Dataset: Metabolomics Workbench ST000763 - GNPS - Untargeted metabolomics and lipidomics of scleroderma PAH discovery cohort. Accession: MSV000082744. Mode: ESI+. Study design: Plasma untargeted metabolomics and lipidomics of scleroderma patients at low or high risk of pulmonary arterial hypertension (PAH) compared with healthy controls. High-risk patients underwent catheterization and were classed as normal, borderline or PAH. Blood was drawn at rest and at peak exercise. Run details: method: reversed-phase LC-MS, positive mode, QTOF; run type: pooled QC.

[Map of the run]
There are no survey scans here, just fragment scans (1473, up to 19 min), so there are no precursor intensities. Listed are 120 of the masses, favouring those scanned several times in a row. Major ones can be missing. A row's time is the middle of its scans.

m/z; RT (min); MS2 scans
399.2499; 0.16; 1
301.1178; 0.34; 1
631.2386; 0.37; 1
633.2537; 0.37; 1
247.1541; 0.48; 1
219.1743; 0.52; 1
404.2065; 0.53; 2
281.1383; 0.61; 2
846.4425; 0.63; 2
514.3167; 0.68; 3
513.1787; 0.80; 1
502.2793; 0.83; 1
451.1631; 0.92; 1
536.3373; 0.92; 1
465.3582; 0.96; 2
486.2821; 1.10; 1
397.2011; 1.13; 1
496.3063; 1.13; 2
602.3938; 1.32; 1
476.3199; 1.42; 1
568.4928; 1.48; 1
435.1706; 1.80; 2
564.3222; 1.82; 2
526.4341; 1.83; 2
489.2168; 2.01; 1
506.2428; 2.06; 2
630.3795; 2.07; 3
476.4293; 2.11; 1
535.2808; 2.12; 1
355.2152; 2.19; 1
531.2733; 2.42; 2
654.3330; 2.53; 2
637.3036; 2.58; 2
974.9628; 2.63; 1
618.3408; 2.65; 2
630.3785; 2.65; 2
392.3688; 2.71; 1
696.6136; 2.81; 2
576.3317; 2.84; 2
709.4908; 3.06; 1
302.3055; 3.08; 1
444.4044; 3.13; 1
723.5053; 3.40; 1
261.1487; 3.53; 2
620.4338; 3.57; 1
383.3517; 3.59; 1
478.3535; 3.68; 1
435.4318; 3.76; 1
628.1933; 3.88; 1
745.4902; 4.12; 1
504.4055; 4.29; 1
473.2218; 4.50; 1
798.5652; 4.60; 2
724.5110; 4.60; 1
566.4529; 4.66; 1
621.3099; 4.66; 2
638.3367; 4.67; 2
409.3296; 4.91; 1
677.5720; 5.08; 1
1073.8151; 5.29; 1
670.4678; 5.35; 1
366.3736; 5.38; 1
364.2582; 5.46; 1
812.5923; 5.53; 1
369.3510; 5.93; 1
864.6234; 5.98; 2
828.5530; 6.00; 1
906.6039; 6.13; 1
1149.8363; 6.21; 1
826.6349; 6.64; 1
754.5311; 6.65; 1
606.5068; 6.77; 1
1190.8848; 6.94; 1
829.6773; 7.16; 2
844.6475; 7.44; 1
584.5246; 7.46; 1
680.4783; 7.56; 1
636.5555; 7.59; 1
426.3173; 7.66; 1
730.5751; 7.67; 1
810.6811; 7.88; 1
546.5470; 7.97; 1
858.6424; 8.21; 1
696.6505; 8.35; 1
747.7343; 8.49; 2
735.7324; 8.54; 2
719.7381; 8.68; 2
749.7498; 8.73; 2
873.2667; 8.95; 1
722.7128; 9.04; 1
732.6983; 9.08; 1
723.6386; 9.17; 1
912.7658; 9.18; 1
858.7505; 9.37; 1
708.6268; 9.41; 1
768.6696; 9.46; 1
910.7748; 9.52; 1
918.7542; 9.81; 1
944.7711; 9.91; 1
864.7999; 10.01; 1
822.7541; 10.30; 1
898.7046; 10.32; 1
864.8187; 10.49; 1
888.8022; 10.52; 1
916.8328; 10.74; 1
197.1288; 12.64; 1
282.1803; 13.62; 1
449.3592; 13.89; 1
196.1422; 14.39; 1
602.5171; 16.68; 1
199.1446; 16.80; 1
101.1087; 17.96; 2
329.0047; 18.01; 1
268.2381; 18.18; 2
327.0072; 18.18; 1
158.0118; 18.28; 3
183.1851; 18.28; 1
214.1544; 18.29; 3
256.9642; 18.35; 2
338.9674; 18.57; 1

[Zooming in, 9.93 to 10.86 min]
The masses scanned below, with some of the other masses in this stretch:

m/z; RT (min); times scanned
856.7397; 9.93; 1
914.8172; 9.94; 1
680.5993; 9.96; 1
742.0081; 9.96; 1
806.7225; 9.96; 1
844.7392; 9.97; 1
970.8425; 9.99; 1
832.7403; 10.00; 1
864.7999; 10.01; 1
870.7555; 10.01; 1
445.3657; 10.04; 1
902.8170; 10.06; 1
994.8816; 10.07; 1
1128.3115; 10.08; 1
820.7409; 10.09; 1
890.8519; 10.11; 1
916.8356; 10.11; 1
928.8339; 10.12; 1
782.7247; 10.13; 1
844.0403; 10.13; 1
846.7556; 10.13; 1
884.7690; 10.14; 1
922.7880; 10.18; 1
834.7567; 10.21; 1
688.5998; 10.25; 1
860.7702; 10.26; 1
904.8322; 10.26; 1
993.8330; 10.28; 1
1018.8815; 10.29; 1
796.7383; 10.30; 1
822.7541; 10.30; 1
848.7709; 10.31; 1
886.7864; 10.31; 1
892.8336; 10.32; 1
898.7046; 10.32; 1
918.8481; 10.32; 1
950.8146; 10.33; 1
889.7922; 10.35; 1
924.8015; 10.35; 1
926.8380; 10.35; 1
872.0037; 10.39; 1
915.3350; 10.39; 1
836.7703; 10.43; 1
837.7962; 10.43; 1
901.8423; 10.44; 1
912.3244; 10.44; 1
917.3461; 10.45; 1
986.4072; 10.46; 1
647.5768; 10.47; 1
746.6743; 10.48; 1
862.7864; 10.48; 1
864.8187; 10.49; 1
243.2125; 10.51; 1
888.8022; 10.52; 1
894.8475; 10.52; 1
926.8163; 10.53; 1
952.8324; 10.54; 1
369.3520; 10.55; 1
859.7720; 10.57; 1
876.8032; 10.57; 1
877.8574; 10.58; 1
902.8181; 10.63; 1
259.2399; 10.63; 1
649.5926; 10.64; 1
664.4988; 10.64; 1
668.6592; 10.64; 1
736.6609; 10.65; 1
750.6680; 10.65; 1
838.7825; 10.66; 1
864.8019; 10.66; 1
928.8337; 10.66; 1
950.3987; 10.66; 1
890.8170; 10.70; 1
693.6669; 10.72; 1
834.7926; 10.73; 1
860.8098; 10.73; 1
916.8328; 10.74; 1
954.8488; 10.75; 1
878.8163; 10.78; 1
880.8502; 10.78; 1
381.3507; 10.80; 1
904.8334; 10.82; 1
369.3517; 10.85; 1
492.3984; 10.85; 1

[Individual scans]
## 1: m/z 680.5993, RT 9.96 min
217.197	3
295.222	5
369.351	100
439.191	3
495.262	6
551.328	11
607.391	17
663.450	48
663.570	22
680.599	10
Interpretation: Ion C45H78NO3+, likely [M+NH4]+ of C45H74O3; structure open. Likely class: Steroids and steroid derivatives. This scan alone may not settle the call.
Peak assignments:
  369.351 C27H45+
  663.570 C45H75O3+ (NH3 lost)
  680.599 C45H78NO3+ (precursor)
Candidates for C45H74O3 [M+NH4]+, with the chance of each:
  CCCCCc1oc(CCCCCCC(=O)OC2CCC3(C)C(=CCC4C3CCC3(C)C(C(C)CCCC(C)C)CCC43)C2)c(C)c1C 0.12
  CCCc1oc(CCCCCCCCC(=O)OC2CCC3(C)C(=CCC4C3CCC3(C)C(C(C)CCCC(C)C)CCC43)C2)c(C)c1C 0.09
  not listed 0.79

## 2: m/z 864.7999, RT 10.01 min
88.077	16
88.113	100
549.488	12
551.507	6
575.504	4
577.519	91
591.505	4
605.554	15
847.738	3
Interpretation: Composition C54H106NO6+; not identified further. Likely class: Glycerolipids.
Peak assignments:
  549.488 C35H65O4+
  551.507 C35H67O4+
  577.519 C37H69O4+
  605.554 C39H73O4+

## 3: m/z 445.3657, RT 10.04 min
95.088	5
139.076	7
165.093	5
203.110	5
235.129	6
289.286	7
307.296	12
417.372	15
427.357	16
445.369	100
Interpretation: Composition C29H49O3+; not identified further. This scan alone may not settle the call.

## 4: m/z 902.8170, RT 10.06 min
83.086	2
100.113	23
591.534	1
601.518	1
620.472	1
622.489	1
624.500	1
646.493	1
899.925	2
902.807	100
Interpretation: Best ion formula, uncertain: C57H108NO6+.
Peak assignments:
  83.086 C6H11+
  591.534 C38H71O4+

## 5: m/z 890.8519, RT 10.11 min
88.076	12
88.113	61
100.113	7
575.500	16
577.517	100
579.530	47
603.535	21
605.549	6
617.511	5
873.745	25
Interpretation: Low-mass fragments fit 100.113 C6H14N+, 88.113 C5H14N+, 88.076 C4H10NO+. No formula scored well. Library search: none.

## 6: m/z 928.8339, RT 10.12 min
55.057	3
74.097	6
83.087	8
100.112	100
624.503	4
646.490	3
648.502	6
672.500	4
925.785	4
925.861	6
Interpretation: Best ion formula, uncertain: C59H110NO6+. This scan alone may not settle the call.

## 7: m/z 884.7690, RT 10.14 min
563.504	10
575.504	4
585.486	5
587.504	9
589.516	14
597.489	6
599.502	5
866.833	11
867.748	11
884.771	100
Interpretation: Level 3: TG 53:5 | C56H98O6 | [M+NH4]+.
Peak assignments:
  563.504 C36H67O4+
  575.504 C37H67O4+
  585.486 C38H65O4+
  587.504 C38H67O4+
  589.516 C38H69O4+
  597.489 C39H65O4+
  599.502 C39H67O4+
  867.748 C56H99O6+ (NH3 lost)
  884.771 C56H102NO6+ (precursor)

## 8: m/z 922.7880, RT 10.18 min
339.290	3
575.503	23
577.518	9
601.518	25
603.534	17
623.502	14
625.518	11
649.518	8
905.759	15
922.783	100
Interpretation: Lipid: TG 56:7 (C59H100O6, [M+NH4]+).
Peak assignments:
  339.290 C21H39O3+
  575.503 C37H67O4+
  577.518 C37H69O4+
  601.518 C39H69O4+
  603.534 C39H71O4+
  623.502 C41H67O4+
  625.518 C41H69O4+
  649.518 C43H69O4+
  905.759 C59H101O6+ (NH3 lost)
  922.783 C59H104NO6+ (precursor)

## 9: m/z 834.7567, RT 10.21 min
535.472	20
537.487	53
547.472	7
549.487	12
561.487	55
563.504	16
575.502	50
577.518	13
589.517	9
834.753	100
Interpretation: Lipid: TG 49:2 (C52H96O6, [M+NH4]+).
Peak assignments:
  535.472 C34H63O4+
  537.487 C34H65O4+
  547.472 C35H63O4+
  549.487 C35H65O4+
  561.487 C36H65O4+
  563.504 C36H67O4+
  575.502 C37H67O4+
  577.518 C37H69O4+
  589.517 C38H69O4+
  834.753 C52H100NO6+ (precursor)

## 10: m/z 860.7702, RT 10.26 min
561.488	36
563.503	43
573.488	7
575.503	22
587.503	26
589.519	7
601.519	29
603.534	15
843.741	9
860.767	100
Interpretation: triacylglycerol; TG 51:3; C54H98O6; [M+NH4]+. Sum composition; the individual chains are not resolved.
Peak assignments:
  561.488 C36H65O4+
  563.503 C36H67O4+
  573.488 C37H65O4+
  575.503 C37H67O4+
  587.503 C38H67O4+
  589.519 C38H69O4+
  601.519 C39H69O4+
  603.534 C39H71O4+
  843.741 C54H99O6+ (NH3 lost)
  860.767 C54H102NO6+ (precursor)

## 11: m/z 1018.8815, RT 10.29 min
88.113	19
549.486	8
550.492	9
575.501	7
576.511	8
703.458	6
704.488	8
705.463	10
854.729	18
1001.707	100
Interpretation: Best ion formula, uncertain: C66H116NO6+. This scan alone may not settle the call.

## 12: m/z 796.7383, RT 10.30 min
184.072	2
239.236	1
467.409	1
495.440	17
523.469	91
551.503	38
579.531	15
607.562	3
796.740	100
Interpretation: triacylglycerol; TG 46:0; C49H94O6; [M+NH4]+.
Peak assignments:
  495.440 C31H59O4+
  551.503 C35H67O4+
  796.740 C49H98NO6+ (precursor)

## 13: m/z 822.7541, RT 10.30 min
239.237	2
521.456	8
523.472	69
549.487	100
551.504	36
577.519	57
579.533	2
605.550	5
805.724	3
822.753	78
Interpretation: [M+NH4]+ of TG 48:1, C51H96O6 (rule-based lipid annotation).
Peak assignments:
  521.456 C33H61O4+
  523.472 C33H63O4+
  549.487 C35H65O4+
  551.504 C35H67O4+
  577.519 C37H69O4+
  605.550 C39H73O4+
  822.753 C51H100NO6+ (precursor)

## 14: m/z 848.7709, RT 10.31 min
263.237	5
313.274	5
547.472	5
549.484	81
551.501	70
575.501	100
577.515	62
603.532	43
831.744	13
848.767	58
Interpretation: Level 3: TG 50:2 | C53H98O6 | [M+NH4]+.
Peak assignments:
  263.237 C18H31O+
  313.274 C19H37O3+
  547.472 C35H63O4+
  551.501 C35H67O4+
  575.501 C37H67O4+
  603.532 C39H71O4+
  831.744 C53H99O6+ (NH3 lost)
  848.767 C53H102NO6+ (precursor)

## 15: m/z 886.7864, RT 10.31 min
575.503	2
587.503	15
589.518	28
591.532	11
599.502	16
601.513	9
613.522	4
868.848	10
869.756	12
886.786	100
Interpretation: [M+NH4]+ of TG 53:4, C56H100O6 (rule-based lipid annotation).
Peak assignments:
  575.503 C37H67O4+
  587.503 C38H67O4+
  589.518 C38H69O4+
  591.532 C38H71O4+
  599.502 C39H67O4+
  613.522 C40H69O4+
  869.756 C56H101O6+ (NH3 lost)
  886.786 C56H104NO6+ (precursor)

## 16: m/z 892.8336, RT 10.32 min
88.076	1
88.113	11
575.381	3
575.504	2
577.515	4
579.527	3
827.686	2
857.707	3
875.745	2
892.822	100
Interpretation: Best ion formula, uncertain: C56H110NO6+. This scan alone may not settle the call.

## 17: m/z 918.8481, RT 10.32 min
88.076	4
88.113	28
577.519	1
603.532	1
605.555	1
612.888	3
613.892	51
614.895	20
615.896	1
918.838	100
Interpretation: Best ion formula, uncertain: C58H112NO6+.

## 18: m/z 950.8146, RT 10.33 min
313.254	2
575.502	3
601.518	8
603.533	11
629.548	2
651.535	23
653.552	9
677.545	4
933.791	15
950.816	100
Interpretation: triacylglycerol; TG 58:7; C61H104O6; [M+NH4]+.
Peak assignments:
  313.254 C22H33O+
  575.502 C37H67O4+
  601.518 C39H69O4+
  603.533 C39H71O4+
  629.548 C41H73O4+
  651.535 C43H71O4+
  653.552 C43H73O4+
  933.791 C61H105O6+ (NH3 lost)
  950.816 C61H108NO6+ (precursor)

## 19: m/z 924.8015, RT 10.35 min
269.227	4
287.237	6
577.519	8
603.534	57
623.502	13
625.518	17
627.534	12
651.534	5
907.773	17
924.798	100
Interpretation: Level 3: TG 56:6 | C59H102O6 | [M+NH4]+.
Peak assignments:
  269.227 C20H29+
  287.237 C20H31O+
  577.519 C37H69O4+
  603.534 C39H71O4+
  623.502 C41H67O4+
  625.518 C41H69O4+
  627.534 C41H71O4+
  651.534 C43H71O4+
  907.773 C59H103O6+ (NH3 lost)
  924.798 C59H106NO6+ (precursor)

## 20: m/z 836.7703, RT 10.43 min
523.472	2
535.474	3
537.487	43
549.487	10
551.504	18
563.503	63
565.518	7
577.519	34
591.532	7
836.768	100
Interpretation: Level 3: TG 49:1 | C52H98O6 | [M+NH4]+.
Peak assignments:
  535.474 C34H63O4+
  537.487 C34H65O4+
  549.487 C35H65O4+
  551.504 C35H67O4+
  563.503 C36H67O4+
  565.518 C36H69O4+
  577.519 C37H69O4+
  591.532 C38H71O4+
  836.768 C52H102NO6+ (precursor)

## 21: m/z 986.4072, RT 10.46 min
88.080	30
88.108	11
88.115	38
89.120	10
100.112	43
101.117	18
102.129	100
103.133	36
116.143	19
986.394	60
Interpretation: Low-mass fragments fit 116.143 C7H18N+, 100.112 C6H14N+. No formula scored well. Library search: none.

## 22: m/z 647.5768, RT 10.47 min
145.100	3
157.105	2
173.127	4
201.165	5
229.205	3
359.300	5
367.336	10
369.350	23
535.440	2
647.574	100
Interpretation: Probably CE 18:3, C45H74O2, as [M+H]+.
Peak assignments:
  201.165 C15H21+
  367.336 C27H43+
  369.350 C27H45+
  647.574 C45H75O2+ (precursor)

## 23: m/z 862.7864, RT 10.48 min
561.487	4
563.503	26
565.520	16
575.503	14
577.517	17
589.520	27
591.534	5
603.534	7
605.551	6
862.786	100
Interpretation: Lipid: TG 51:2 (C54H100O6, [M+NH4]+).
Peak assignments:
  561.487 C36H65O4+
  563.503 C36H67O4+
  565.520 C36H69O4+
  575.503 C37H67O4+
  577.517 C37H69O4+
  589.520 C38H69O4+
  591.534 C38H71O4+
  603.534 C39H71O4+
  605.551 C39H73O4+
  862.786 C54H104NO6+ (precursor)

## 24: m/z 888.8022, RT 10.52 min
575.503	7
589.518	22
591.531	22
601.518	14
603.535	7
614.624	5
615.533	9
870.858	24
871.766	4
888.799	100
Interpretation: Lipid: TG 53:3 (C56H102O6, [M+NH4]+).
Peak assignments:
  575.503 C37H67O4+
  589.518 C38H69O4+
  601.518 C39H69O4+
  603.535 C39H71O4+
  614.624 C42H80NO+
  615.533 C40H71O4+
  888.799 C56H106NO6+ (precursor)

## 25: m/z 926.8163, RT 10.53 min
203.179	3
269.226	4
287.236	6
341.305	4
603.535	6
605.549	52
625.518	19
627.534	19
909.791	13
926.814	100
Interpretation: triacylglycerol; TG 56:5; C59H104O6; [M+NH4]+.
Peak assignments:
  203.179 C15H23+
  269.226 C20H29+
  287.236 C20H31O+
  341.305 C21H41O3+
  603.535 C39H71O4+
  605.549 C39H73O4+
  625.518 C41H69O4+
  627.534 C41H71O4+
  909.791 C59H105O6+ (NH3 lost)
  926.814 C59H108NO6+ (precursor)

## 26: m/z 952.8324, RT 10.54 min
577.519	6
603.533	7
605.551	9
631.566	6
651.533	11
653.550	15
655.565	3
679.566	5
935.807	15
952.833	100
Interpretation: triacylglycerol; TG 58:6; C61H106O6; [M+NH4]+.
Peak assignments:
  577.519 C37H69O4+
  603.533 C39H71O4+
  605.551 C39H73O4+
  631.566 C41H75O4+
  651.533 C43H71O4+
  653.550 C43H73O4+
  655.565 C43H75O4+
  679.566 C45H75O4+
  935.807 C61H107O6+ (NH3 lost)
  952.833 C61H110NO6+ (precursor)

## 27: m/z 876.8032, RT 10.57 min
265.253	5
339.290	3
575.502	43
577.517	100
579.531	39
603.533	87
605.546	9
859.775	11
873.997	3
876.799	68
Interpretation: Lipid: TG 52:2 (C55H102O6, [M+NH4]+).
Peak assignments:
  265.253 C18H33O+
  575.502 C37H67O4+
  577.517 C37H69O4+
  603.533 C39H71O4+
  859.775 C55H103O6+ (NH3 lost)
  876.799 C55H106NO6+ (precursor)

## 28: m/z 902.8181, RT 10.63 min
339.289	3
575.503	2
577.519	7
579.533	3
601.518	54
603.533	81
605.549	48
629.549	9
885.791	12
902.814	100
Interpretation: Level 3: TG 54:3 | C57H104O6 | [M+NH4]+.
Peak assignments:
  577.519 C37H69O4+
  601.518 C39H69O4+
  603.533 C39H71O4+
  605.549 C39H73O4+
  629.549 C41H73O4+
  885.791 C57H105O6+ (NH3 lost)
  902.814 C57H108NO6+ (precursor)

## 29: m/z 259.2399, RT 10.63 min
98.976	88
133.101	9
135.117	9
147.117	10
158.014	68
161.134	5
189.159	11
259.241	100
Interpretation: No formula scored well. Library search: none.

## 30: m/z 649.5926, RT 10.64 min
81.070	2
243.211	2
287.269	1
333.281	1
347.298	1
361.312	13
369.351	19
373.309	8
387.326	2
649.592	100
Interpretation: A weak lead: CE 18:2, C45H76O2, [M+H]+.
Peak assignments:
  81.070 C6H9+
  243.211 C18H27+
  333.281 C22H37O2+
  361.312 C24H41O2+
  369.351 C27H45+
  373.309 C25H41O2+
  387.326 C26H43O2+
  649.592 C45H77O2+ (precursor)

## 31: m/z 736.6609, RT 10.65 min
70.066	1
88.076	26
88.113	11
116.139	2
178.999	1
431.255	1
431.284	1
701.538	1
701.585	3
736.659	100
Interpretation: Low-mass fragments fit 88.113 C5H14N+, 88.076 C4H10NO+. Formula candidates: C49H86NO3+, score 0.66. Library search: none.

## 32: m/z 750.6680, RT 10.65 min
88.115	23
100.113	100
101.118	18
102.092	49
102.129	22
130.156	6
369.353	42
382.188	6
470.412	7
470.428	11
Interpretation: Low-mass fragments fit 102.129 C6H16N+, 102.092 C5H12NO+, 100.113 C6H14N+. No formula scored well. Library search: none.

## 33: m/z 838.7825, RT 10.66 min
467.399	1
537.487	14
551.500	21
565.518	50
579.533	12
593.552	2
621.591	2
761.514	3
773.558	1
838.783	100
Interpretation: Level 3: TG 49:0 | C52H100O6 | [M+NH4]+.
Peak assignments:
  537.487 C34H65O4+
  565.518 C36H69O4+
  579.533 C37H71O4+
  593.552 C38H73O4+
  838.783 C52H104NO6+ (precursor)

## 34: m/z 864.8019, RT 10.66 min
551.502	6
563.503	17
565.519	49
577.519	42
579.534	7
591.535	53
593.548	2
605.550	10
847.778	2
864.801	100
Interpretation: triacylglycerol; TG 51:1; C54H102O6; [M+NH4]+.
Peak assignments:
  551.502 C35H67O4+
  563.503 C36H67O4+
  565.519 C36H69O4+
  577.519 C37H69O4+
  579.534 C37H71O4+
  591.535 C38H71O4+
  605.550 C39H73O4+
  864.801 C54H106NO6+ (precursor)

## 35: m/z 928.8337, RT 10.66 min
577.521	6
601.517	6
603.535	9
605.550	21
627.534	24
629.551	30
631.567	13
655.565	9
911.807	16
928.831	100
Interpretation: [M+NH4]+ of TG 56:4, C59H106O6 (rule-based lipid annotation).
Peak assignments:
  577.521 C37H69O4+
  601.517 C39H69O4+
  603.535 C39H71O4+
  605.550 C39H73O4+
  627.534 C41H71O4+
  629.551 C41H73O4+
  631.567 C41H75O4+
  655.565 C43H75O4+
  911.807 C59H107O6+ (NH3 lost)
  928.831 C59H110NO6+ (precursor)

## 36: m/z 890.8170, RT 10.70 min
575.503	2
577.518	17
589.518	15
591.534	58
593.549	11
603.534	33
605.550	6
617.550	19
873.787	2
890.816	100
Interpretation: Level 3: TG 53:2 | C56H104O6 | [M+NH4]+.
Peak assignments:
  575.503 C37H67O4+
  577.518 C37H69O4+
  589.518 C38H69O4+
  591.534 C38H71O4+
  593.549 C38H73O4+
  603.534 C39H71O4+
  605.550 C39H73O4+
  617.550 C40H73O4+
  873.787 C56H105O6+ (NH3 lost)
  890.816 C56H108NO6+ (precursor)

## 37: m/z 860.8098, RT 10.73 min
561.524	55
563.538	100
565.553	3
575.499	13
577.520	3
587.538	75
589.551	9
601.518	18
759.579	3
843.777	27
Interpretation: C55H102O5, seen as [M+NH4]+: TG O-52:3.
Peak assignments:
  561.524 C37H69O3+
  563.538 C37H71O3+
  587.538 C39H71O3+

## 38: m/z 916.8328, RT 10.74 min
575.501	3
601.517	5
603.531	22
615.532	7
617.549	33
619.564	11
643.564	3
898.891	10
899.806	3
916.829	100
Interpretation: Level 3: TG 55:3 | C58H106O6 | [M+NH4]+. Sum composition; the individual chains are not resolved.
Peak assignments:
  575.501 C37H67O4+
  601.517 C39H69O4+
  615.532 C40H71O4+
  617.549 C40H73O4+
  619.564 C40H75O4+
  643.564 C42H75O4+
  899.806 C58H107O6+ (NH3 lost)
  916.829 C58H110NO6+ (precursor)

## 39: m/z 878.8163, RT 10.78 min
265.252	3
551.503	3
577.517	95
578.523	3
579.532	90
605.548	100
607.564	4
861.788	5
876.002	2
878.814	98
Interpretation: [M+NH4]+ of TG 52:1, C55H104O6 (rule-based lipid annotation).
Peak assignments:
  577.517 C37H69O4+
  579.532 C37H71O4+
  605.548 C39H73O4+
  861.788 C55H105O6+ (NH3 lost)
  878.814 C55H108NO6+ (precursor)

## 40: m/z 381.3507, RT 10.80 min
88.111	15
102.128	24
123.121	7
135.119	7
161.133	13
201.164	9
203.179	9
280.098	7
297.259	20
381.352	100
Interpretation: Best ion formula, uncertain: C28H45+.

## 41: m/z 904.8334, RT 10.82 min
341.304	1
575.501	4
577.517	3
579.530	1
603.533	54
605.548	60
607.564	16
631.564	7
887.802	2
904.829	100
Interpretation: Level 3: TG 54:2 | C57H106O6 | [M+NH4]+.
Peak assignments:
  575.501 C37H67O4+
  577.517 C37H69O4+
  603.533 C39H71O4+
  605.548 C39H73O4+
  607.564 C39H75O4+
  631.564 C41H75O4+
  904.829 C57H110NO6+ (precursor)

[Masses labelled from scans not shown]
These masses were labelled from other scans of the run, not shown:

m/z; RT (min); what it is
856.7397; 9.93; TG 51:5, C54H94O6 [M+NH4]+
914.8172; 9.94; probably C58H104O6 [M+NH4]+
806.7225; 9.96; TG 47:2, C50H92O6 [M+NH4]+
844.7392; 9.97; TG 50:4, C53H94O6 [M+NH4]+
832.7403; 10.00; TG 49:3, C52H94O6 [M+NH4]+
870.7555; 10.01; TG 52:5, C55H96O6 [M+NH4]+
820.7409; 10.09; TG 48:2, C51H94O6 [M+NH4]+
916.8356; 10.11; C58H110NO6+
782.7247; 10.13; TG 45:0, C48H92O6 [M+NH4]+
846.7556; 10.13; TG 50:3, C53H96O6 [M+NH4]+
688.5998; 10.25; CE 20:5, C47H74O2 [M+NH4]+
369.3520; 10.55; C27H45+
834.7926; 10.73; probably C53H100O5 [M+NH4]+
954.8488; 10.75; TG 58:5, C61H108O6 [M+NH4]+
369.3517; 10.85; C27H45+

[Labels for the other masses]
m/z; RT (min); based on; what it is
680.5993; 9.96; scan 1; probably C45H74O3 [M+NH4]+
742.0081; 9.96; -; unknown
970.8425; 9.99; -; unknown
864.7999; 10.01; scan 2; C54H106NO6+
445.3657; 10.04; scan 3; probably C29H49O3+
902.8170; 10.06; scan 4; tentatively C57H108NO6+
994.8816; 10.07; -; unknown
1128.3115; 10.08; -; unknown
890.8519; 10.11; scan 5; unknown
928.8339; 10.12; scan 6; tentatively C59H110NO6+
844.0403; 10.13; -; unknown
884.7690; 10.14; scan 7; TG 53:5, C56H98O6 [M+NH4]+
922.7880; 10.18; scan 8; TG 56:7, C59H100O6 [M+NH4]+
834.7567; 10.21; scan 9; TG 49:2, C52H96O6 [M+NH4]+
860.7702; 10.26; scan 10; TG 51:3, C54H98O6 [M+NH4]+
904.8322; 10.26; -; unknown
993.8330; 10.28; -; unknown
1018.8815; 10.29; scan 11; tentatively C66H116NO6+
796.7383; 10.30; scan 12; TG 46:0, C49H94O6 [M+NH4]+
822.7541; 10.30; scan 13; TG 48:1, C51H96O6 [M+NH4]+
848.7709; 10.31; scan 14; TG 50:2, C53H98O6 [M+NH4]+
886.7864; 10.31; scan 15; TG 53:4, C56H100O6 [M+NH4]+
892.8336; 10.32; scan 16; tentatively C56H110NO6+
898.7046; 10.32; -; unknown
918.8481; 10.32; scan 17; tentatively C58H112NO6+
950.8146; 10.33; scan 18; TG 58:7, C61H104O6 [M+NH4]+
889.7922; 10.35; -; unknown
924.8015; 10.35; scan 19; TG 56:6, C59H102O6 [M+NH4]+
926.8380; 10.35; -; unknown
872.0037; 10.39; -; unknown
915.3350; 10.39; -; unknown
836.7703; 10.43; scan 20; TG 49:1, C52H98O6 [M+NH4]+
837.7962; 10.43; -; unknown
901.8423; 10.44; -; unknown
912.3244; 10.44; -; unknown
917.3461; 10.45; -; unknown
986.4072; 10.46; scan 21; unknown
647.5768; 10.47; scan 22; likely CE 18:3, C45H74O2 [M+H]+
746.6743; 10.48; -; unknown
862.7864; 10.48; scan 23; TG 51:2, C54H100O6 [M+NH4]+
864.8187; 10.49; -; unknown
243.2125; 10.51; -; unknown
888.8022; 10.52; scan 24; TG 53:3, C56H102O6 [M+NH4]+
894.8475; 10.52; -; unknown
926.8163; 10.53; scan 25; TG 56:5, C59H104O6 [M+NH4]+
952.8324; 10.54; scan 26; TG 58:6, C61H106O6 [M+NH4]+
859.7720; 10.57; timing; probably [M+H]+ of the molecule that gives 876.8032 (TG 52:2)
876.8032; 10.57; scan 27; TG 52:2, C55H102O6 [M+NH4]+
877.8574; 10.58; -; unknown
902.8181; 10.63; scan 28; TG 54:3, C57H104O6 [M+NH4]+
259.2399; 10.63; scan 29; unknown
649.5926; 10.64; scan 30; tentatively CE 18:2, C45H76O2 [M+H]+
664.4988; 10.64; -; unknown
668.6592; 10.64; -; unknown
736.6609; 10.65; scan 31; unknown
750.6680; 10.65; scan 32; unknown
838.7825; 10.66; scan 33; TG 49:0, C52H100O6 [M+NH4]+
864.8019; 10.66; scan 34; TG 51:1, C54H102O6 [M+NH4]+
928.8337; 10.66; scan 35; TG 56:4, C59H106O6 [M+NH4]+
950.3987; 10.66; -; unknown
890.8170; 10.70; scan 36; TG 53:2, C56H104O6 [M+NH4]+
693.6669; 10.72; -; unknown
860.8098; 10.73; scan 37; putatively TG O-52:3, C55H102O5 [M+NH4]+
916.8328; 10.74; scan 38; TG 55:3, C58H106O6 [M+NH4]+
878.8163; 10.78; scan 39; TG 52:1, C55H104O6 [M+NH4]+
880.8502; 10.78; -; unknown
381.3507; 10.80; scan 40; tentatively C28H45+
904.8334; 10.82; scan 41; TG 54:2, C57H106O6 [M+NH4]+
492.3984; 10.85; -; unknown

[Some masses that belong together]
- At 10.57 min, 2 masses probably come from one molecule, TG 52:2 (C55H102O6): 876.8032 [M+NH4]+ and 859.7720 [M+H]+.